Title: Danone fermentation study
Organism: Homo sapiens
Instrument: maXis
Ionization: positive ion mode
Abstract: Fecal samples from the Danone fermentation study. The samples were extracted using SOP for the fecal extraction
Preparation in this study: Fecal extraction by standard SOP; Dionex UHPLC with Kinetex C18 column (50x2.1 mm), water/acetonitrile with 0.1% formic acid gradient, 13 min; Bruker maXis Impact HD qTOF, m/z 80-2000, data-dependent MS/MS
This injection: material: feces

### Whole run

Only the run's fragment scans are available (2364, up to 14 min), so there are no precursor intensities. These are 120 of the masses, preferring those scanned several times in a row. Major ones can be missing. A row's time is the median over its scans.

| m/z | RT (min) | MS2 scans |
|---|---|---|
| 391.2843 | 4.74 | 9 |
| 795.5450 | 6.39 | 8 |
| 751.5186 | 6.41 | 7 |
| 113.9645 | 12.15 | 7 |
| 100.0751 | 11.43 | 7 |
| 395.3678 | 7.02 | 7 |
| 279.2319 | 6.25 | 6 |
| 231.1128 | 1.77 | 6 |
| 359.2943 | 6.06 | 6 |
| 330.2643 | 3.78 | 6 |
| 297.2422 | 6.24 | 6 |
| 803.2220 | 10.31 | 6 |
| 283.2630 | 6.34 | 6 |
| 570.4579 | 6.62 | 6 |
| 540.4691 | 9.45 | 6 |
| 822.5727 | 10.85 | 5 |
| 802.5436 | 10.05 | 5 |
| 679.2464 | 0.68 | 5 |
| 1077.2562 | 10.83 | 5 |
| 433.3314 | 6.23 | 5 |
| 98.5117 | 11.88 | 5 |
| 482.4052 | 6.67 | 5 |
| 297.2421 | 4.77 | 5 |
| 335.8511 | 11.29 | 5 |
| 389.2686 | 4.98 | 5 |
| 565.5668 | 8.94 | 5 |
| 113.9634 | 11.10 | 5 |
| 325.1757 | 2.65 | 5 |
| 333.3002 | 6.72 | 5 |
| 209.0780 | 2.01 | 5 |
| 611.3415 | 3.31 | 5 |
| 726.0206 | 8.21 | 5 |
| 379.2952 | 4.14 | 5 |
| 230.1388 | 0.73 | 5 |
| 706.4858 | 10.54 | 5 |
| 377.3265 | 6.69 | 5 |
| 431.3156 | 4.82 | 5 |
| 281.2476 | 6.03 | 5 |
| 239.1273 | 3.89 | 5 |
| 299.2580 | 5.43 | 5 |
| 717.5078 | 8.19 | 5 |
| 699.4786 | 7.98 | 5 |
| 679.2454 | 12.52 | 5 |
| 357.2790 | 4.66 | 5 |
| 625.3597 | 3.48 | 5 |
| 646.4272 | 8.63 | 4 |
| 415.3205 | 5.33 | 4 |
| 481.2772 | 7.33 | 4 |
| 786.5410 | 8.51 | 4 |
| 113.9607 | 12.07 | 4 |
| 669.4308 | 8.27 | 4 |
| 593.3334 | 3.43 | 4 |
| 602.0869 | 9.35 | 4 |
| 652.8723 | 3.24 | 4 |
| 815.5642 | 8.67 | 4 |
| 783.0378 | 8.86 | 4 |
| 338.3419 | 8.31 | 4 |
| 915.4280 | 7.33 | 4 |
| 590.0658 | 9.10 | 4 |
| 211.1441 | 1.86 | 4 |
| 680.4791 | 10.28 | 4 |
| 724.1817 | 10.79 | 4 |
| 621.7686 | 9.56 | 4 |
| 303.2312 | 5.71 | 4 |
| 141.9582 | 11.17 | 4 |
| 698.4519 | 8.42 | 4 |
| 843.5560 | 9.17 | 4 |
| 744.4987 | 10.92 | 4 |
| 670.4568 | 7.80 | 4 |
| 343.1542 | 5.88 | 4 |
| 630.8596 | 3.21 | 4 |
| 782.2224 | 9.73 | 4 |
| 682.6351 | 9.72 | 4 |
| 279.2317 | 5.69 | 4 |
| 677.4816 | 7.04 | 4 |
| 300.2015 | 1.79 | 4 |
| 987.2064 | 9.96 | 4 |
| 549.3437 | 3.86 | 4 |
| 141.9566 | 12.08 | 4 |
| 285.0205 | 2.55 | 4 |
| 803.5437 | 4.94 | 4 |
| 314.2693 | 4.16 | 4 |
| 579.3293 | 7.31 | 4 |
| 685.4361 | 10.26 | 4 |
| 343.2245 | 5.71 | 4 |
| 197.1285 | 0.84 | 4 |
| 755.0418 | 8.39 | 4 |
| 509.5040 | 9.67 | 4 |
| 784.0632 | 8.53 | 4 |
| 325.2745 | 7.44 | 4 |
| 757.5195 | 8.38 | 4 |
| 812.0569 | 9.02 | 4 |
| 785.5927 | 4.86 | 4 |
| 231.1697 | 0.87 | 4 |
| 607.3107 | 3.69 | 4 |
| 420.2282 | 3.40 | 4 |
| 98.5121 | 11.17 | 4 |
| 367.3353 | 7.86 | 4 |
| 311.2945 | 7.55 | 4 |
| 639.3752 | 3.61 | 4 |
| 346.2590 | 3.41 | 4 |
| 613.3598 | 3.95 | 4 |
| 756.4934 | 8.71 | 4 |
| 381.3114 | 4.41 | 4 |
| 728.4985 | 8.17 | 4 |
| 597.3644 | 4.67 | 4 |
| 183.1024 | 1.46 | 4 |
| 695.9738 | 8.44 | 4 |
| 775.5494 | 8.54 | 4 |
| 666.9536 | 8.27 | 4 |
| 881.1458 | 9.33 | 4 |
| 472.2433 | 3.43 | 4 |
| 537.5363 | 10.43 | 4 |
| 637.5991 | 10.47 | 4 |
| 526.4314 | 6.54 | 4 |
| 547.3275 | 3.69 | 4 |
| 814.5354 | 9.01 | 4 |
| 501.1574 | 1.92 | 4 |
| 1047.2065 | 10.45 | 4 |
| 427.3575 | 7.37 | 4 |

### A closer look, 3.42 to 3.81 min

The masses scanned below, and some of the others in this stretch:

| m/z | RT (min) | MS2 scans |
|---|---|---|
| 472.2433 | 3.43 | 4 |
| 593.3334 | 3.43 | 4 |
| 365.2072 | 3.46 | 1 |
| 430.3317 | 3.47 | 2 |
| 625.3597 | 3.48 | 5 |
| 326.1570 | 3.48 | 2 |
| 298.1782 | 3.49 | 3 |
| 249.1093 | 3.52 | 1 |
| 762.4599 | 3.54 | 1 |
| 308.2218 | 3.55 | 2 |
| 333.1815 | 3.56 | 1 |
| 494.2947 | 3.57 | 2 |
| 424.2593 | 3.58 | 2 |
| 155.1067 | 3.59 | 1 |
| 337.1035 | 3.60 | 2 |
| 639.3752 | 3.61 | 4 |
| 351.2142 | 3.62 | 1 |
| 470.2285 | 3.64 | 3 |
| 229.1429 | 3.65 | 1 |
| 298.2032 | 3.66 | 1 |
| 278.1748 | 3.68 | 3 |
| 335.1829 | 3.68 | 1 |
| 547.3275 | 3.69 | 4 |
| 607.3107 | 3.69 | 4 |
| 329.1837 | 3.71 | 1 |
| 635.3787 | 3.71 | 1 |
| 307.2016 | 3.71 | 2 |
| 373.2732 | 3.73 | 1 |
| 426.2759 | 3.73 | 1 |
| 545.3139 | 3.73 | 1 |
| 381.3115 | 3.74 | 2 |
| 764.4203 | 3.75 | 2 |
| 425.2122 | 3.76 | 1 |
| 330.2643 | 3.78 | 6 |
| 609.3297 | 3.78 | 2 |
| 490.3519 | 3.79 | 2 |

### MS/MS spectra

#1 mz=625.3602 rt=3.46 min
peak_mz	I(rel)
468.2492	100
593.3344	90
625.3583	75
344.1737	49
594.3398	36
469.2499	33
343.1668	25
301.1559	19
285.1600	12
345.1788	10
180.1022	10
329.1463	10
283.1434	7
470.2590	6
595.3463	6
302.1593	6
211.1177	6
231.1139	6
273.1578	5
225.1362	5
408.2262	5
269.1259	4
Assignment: Likely formula C34H48N4O7 ([M+H]+, ion C34H49N4O7+). This scan alone may not settle the call. Confidence 0.87.
Fragment ions:
- 625.3583 = C34H49N4O7+ (precursor)
- 595.3463 = C33H47N4O6+ loss of CH2O
- 468.2492 = C26H34N3O5+
- 408.2262 = C24H30N3O3+
- 343.1668 = C22H21N3O+•
- 301.1559 = C20H19N3+•
- 285.1600 = C17H21N2O2+
- 283.1434 = C17H19N2O2+
- 180.1022 = C10H14NO2+

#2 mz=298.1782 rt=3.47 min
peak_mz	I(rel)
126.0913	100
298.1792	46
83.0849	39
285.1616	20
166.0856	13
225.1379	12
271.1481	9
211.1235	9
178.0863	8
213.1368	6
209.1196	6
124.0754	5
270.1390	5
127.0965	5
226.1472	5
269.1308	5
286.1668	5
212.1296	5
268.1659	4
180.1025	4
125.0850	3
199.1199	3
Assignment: Ion formula probably C17H25NNaO2+. This scan alone may not settle the call. Confidence 0.70.
Fragment ions:
- 298.1792 = C17H25NNaO2+ (precursor)
- 268.1659 = C16H23NNaO+ loss of CH2O
- 178.0863 = C10H12NO2+
- 166.0856 = C9H12NO2+
- 126.0913 = C7H12NO+
- 124.0754 = C7H10NO+
- 83.0849 = C6H11+
Candidates for C17H25NO2 [M+Na]+, with the chance of each:
- Menthyl anthranilate, CC1CCC(C(C)C)C(OC(=O)c2ccccc2N)C1 (0.13)
- something else (0.87)

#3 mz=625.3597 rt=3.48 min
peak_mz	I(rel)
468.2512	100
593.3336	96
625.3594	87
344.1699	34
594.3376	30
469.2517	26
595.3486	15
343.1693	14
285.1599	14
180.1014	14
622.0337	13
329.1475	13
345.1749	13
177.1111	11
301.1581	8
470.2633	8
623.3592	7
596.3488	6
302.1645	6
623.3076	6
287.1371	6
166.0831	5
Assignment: Likely formula C34H48N4O7 ([M+H]+, ion C34H49N4O7+). Confidence 0.91. Class: Tetrapyrroles and derivatives. This scan alone may not settle the call.
Fragment ions:
- 625.3594 = C34H49N4O7+ (precursor)
- 595.3486 = C33H47N4O6+ loss of CH2O
- 593.3336 = C33H45N4O6+ loss of CH4O
- 470.2633 = C26H36N3O5+
- 468.2512 = C31H34NO3+
- 344.1699 = C16H26NO7+
- 343.1693 = C24H23O2+
- 302.1645 = C20H20N3+
- 301.1581 = C22H21O+
- 285.1599 = C17H21N2O2+
- 180.1014 = C10H14NO2+

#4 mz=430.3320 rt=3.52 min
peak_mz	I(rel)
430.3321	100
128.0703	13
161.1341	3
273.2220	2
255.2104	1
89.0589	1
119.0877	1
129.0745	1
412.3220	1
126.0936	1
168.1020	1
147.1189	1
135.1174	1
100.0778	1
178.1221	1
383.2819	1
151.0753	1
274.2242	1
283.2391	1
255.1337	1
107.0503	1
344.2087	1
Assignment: Ion formula probably C27H44NO3+. Confidence 0.86.
Fragment ions:
- 430.3321 = C27H44NO3+ (precursor)
- 255.2104 = C19H27+
- 178.1221 = C11H16NO+
- 168.1020 = C9H14NO2+
- 151.0753 = C9H11O2+
- 135.1174 = C10H15+
- 128.0703 = C6H10NO2+

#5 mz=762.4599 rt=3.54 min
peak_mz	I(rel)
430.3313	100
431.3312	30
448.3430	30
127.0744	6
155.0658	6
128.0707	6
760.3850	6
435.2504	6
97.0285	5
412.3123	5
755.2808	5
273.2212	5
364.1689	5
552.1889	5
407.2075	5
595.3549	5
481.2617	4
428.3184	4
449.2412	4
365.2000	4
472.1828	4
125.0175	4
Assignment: Low-mass fragments fit 128.0707 C6H10NO2+, 97.0285 C5H5O2+.

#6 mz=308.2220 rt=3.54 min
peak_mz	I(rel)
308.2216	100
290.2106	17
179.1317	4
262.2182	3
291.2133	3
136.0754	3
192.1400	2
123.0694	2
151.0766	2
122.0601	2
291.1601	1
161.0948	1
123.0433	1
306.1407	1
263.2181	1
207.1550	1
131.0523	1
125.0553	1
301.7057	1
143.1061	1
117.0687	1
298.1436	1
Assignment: Likely formula C18H29NO3 ([M+H]+, ion C18H30NO3+). This scan alone may not settle the call. Confidence 0.76.
Fragment ions:
- 308.2216 = C18H30NO3+ (precursor)
- 290.2106 = C18H28NO2+ loss of H2O
- 161.0948 = C11H13O+
- 143.1061 = C8H15O2+
- 136.0754 = C8H10NO+
- 123.0433 = C7H7O2+
- 122.0601 = C7H8NO+
- 117.0687 = C9H9+
Candidates for C18H29NO3 [M+H]+, with the chance of each:
- O=C(O)CC1(CN2CC3(CCCCC3)CC2=O)CCCCC1 (0.34)
- something else (0.66)

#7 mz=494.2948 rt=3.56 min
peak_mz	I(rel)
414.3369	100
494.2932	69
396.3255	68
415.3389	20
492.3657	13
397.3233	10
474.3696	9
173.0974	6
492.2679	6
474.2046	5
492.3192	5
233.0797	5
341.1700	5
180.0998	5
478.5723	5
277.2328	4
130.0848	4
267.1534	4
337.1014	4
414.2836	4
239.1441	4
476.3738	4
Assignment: Ion formula probably C27H44NO5S+. This scan alone may not settle the call. Confidence 0.81.
Fragment ions:
- 494.2932 = C27H44NO5S+ (precursor)
- 414.3369 = C27H44NO2+ loss of SO3
- 396.3255 = C27H42NO+ loss of H2O4S
- 233.0797 = C13H13O4+

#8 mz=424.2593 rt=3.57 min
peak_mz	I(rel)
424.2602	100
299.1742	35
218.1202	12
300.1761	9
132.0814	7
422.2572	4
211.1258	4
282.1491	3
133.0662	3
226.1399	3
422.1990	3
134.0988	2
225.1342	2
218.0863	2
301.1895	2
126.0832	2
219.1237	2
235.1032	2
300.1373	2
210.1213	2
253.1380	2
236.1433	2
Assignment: Ion formula probably C25H34N3O3+. Confidence 0.59.
Fragment ions:
- 424.2602 = C25H34N3O3+ (precursor)
- 301.1895 = C18H25N2O2+
- 299.1742 = C18H23N2O2+
- 282.1491 = C18H20NO2+
- 236.1433 = C17H18N+
- 132.0814 = C9H10N+

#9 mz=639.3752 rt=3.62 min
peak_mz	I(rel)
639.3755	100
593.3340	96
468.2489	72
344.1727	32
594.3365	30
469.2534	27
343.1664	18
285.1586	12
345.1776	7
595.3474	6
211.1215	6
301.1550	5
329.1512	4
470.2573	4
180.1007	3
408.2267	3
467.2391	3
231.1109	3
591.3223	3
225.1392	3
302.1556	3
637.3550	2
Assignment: Likely formula C35H50N4O7 ([M+H]+, ion C35H51N4O7+).

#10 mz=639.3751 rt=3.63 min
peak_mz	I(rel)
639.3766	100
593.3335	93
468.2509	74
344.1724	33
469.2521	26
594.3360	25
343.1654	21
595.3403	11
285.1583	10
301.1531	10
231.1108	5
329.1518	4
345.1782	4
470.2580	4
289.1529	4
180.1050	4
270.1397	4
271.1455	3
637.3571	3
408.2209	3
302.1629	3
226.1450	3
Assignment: Likely formula C35H50N4O7 ([M+H]+, ion C35H51N4O7+).

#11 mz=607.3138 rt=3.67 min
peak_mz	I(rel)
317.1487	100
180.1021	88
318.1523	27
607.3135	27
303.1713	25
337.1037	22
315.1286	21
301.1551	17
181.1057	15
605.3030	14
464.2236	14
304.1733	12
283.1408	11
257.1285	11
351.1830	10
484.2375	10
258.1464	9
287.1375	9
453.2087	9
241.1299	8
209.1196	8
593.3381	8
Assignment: Ion formula probably C33H43N4O7+. This scan alone may not settle the call. Confidence 0.76.
Fragment ions:
- 607.3135 = C33H43N4O7+ (precursor)
- 351.1830 = C22H25NO3+•
- 317.1487 = C17H21N2O4+
- 315.1286 = C12H19N4O6+
- 303.1713 = C20H21N3+•
- 287.1375 = C16H19N2O3+
- 283.1408 = C14H21NO5+•
- 257.1285 = C15H17N2O2+
- 180.1021 = C10H14NO2+

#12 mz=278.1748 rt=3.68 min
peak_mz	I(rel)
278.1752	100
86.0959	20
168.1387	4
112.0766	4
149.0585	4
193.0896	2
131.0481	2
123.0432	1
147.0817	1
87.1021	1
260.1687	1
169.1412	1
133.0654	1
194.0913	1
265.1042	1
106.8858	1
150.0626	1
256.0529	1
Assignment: Composition C16H24NO3+; not identified further. This scan alone may not settle the call. Confidence 0.96.
Fragment ions:
- 278.1752 = C16H24NO3+ (precursor)
- 168.1387 = C10H18NO+
- 149.0585 = C9H9O2+
- 133.0654 = C9H9O+
- 131.0481 = C9H7O+
- 123.0432 = C7H7O2+
- 86.0959 = C5H12N+

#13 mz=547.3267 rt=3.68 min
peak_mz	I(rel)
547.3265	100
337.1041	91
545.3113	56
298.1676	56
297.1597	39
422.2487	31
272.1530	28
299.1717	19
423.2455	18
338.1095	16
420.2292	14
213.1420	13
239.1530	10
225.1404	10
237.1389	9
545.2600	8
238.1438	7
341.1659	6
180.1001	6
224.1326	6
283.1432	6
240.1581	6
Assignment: Ion formula probably C32H43N4O4+. This scan alone may not settle the call. Confidence 0.73.
Fragment ions:
- 547.3265 = C32H43N4O4+ (precursor)
- 420.2292 = C27H32O4+•
- 337.1041 = C18H15N3O4+•
- 298.1676 = C18H22N2O2+•
- 297.1597 = C18H21N2O2+
- 283.1432 = C17H19N2O2+
- 240.1581 = C13H22NO3+
- 239.1530 = C16H19N2+
- 238.1438 = C13H20NO3+
- 237.1389 = C16H17N2+

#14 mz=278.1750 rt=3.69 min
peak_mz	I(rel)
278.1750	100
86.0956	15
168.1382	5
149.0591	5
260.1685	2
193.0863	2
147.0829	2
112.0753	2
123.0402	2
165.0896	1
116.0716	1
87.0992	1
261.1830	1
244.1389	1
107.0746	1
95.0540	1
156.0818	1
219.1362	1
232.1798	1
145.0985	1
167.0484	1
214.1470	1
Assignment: Likely formula C16H23NO3 ([M+H]+, ion C16H24NO3+). Confidence 0.79.
Fragment ions:
- 278.1750 = C16H24NO3+ (precursor)
- 193.0863 = C11H13O3+ loss of C5H11N
- 168.1382 = C10H18NO+
- 165.0896 = C10H13O2+
- 149.0591 = C9H9O2+
- 112.0753 = C6H10NO+
- 86.0956 = C5H12N+
Candidates for C16H23NO3 [M+H]+, with the chance of each:
- O=C(CCCCc1ccc(O)c(O)c1)N1CCCCC1 (0.20)
- something else (0.80)

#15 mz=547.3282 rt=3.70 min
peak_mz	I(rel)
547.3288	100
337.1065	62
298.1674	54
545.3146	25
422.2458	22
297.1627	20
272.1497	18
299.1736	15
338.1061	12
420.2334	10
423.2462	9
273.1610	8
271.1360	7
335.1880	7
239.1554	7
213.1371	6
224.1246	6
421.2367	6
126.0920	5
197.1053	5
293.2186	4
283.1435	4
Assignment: Ion formula probably C32H43N4O4+. This scan alone may not settle the call.

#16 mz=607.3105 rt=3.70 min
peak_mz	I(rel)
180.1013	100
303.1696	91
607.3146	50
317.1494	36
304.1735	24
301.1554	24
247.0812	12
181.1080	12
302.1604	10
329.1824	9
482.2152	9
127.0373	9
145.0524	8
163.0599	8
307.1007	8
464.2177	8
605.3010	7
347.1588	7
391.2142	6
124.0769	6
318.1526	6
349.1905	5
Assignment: Likely formula C33H42N4O7 ([M+H]+, ion C33H43N4O7+). Confidence 0.72.
Fragment ions:
- 607.3146 = C33H43N4O7+ (precursor)
- 482.2152 = C27H32NO7+
- 464.2177 = C26H30N3O5+
- 349.1905 = C22H25N2O2+
- 347.1588 = C18H23N2O5+
- 317.1494 = C17H21N2O4+
- 303.1696 = C17H23N2O3+
- 181.1080 = C8H13N4O+
- 180.1013 = C10H14NO2+
- 163.0599 = C6H11O5+

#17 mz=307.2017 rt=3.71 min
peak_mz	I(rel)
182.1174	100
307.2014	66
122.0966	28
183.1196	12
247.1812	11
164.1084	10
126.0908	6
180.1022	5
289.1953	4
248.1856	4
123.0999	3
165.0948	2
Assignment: Ion formula probably C17H27N2O3+. This scan alone may not settle the call. Confidence 0.84.
Fragment ions:
- 307.2014 = C17H27N2O3+ (precursor)
- 182.1174 = C10H16NO2+
- 180.1022 = C10H14NO2+
- 126.0908 = C7H12NO+
- 122.0966 = C8H12N+

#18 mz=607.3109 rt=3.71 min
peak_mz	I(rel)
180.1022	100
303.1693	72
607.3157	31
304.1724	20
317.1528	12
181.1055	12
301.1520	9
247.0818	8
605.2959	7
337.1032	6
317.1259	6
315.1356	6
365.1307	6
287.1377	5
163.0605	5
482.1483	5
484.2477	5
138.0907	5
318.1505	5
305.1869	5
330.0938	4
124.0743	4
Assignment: Likely formula C33H42N4O7 ([M+H]+, ion C33H43N4O7+). Confidence 0.74. Class: Tetrapyrroles and derivatives.
Fragment ions:
- 607.3157 = C33H43N4O7+ (precursor)
- 484.2477 = C31H34NO4+
- 337.1032 = C15H17N2O7+
- 317.1528 = C22H21O2+
- 303.1693 = C17H23N2O3+
- 287.1377 = C16H19N2O3+
- 247.0818 = C11H11N4O3+
- 180.1022 = C10H14NO2+
- 138.0907 = C8H12NO+

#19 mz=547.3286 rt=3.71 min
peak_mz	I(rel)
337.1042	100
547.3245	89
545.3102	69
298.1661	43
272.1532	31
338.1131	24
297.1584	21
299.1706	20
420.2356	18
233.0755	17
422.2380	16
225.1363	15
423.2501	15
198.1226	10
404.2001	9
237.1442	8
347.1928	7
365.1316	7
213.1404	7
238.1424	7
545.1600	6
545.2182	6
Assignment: Ion formula probably C32H43N4O4+. This scan alone may not settle the call. Confidence 0.69.
Fragment ions:
- 547.3245 = C32H43N4O4+ (precursor)
- 423.2501 = C25H33N3O3+•
- 404.2001 = C29H26NO+
- 338.1131 = C18H16N3O4+
- 337.1042 = C18H15N3O4+•
- 298.1661 = C18H22N2O2+•
- 297.1584 = C18H21N2O2+
- 238.1424 = C13H20NO3+
- 225.1363 = C12H19NO3+•
- 198.1226 = C9H16N3O2+

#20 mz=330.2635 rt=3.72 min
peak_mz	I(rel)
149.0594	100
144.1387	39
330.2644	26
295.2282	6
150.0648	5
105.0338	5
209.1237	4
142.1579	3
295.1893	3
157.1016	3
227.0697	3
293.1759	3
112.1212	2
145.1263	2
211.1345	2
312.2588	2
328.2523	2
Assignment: Ion formula probably C18H36NO4+. Confidence 0.50.
Fragment ions:
- 330.2644 = C18H36NO4+ (precursor)
- 149.0594 = C9H9O2+
- 144.1387 = C8H18NO+
- 105.0338 = C7H5O+

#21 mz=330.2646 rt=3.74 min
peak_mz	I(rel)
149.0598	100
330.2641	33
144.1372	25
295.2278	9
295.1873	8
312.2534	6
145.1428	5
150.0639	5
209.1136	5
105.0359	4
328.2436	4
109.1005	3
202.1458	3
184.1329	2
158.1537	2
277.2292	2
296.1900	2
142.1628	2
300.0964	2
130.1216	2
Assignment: Composition C18H36NO4+; not identified further. This scan alone may not settle the call. Confidence 0.94.
Fragment ions:
- 330.2641 = C18H36NO4+ (precursor)
- 312.2534 = C18H34NO3+ loss of H2O
- 149.0598 = C9H9O2+
- 144.1372 = C8H18NO+

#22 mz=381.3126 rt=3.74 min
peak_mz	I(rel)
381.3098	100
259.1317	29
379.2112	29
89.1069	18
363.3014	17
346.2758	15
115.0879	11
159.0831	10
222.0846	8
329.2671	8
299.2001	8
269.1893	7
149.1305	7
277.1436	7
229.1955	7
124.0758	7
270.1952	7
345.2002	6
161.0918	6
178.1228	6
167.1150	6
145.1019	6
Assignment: Losses from the precursor: H2O to 363.3014, H2O + NH3 to 346.2758. Low-mass fragments fit 161.0918 C6H13N2O3+, 124.0758 C7H10NO+, 89.1069 C4H13N2+.

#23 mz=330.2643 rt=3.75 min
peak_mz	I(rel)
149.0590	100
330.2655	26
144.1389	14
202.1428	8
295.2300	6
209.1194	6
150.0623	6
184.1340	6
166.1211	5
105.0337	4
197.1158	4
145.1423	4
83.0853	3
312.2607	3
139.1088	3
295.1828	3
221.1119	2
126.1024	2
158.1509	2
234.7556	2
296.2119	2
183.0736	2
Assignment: Composition C18H36NO4+; not identified further. This scan alone may not settle the call. Confidence 0.91.
Fragment ions:
- 330.2655 = C18H36NO4+ (precursor)
- 202.1428 = C10H20NO3+
- 149.0590 = C9H9O2+
- 144.1389 = C8H18NO+
- 105.0337 = C7H5O+

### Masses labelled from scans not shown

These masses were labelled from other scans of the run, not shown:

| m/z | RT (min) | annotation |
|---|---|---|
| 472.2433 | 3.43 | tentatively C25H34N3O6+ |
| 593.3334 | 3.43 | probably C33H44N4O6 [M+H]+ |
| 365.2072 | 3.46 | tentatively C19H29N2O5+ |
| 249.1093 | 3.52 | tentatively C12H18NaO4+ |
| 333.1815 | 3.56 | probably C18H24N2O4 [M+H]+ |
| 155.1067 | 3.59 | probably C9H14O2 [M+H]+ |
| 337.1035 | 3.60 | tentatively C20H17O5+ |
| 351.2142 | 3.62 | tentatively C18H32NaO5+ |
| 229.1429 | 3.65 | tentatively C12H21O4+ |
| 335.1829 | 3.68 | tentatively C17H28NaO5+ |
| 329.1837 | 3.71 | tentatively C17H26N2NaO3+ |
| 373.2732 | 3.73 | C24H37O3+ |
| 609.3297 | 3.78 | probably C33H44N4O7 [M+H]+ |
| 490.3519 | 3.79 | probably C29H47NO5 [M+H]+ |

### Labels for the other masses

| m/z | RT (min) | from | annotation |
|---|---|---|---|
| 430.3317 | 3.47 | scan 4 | tentatively C27H44NO3+ |
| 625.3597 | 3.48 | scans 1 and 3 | probably C34H48N4O7 [M+H]+ |
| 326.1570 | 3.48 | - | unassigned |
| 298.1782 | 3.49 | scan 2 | tentatively C17H25NNaO2+ |
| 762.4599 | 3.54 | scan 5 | unassigned |
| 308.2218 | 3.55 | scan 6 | probably C18H29NO3 [M+H]+ |
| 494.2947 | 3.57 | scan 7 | tentatively C27H44NO5S+ |
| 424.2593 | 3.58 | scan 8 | tentatively C25H34N3O3+ |
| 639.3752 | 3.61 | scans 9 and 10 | probably C35H50N4O7 [M+H]+ |
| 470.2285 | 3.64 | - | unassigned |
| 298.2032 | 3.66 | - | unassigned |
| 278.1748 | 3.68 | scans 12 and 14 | probably C16H23NO3 [M+H]+ |
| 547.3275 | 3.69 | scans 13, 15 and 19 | tentatively C32H43N4O4+ |
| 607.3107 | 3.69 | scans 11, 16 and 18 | probably C33H42N4O7 [M+H]+ |
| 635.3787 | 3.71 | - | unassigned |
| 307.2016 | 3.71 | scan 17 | tentatively C17H27N2O3+ |
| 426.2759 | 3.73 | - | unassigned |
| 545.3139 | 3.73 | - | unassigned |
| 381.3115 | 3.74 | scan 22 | unassigned |
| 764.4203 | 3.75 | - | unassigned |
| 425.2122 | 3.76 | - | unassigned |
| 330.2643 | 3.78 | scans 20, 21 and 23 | tentatively C18H36NO4+ |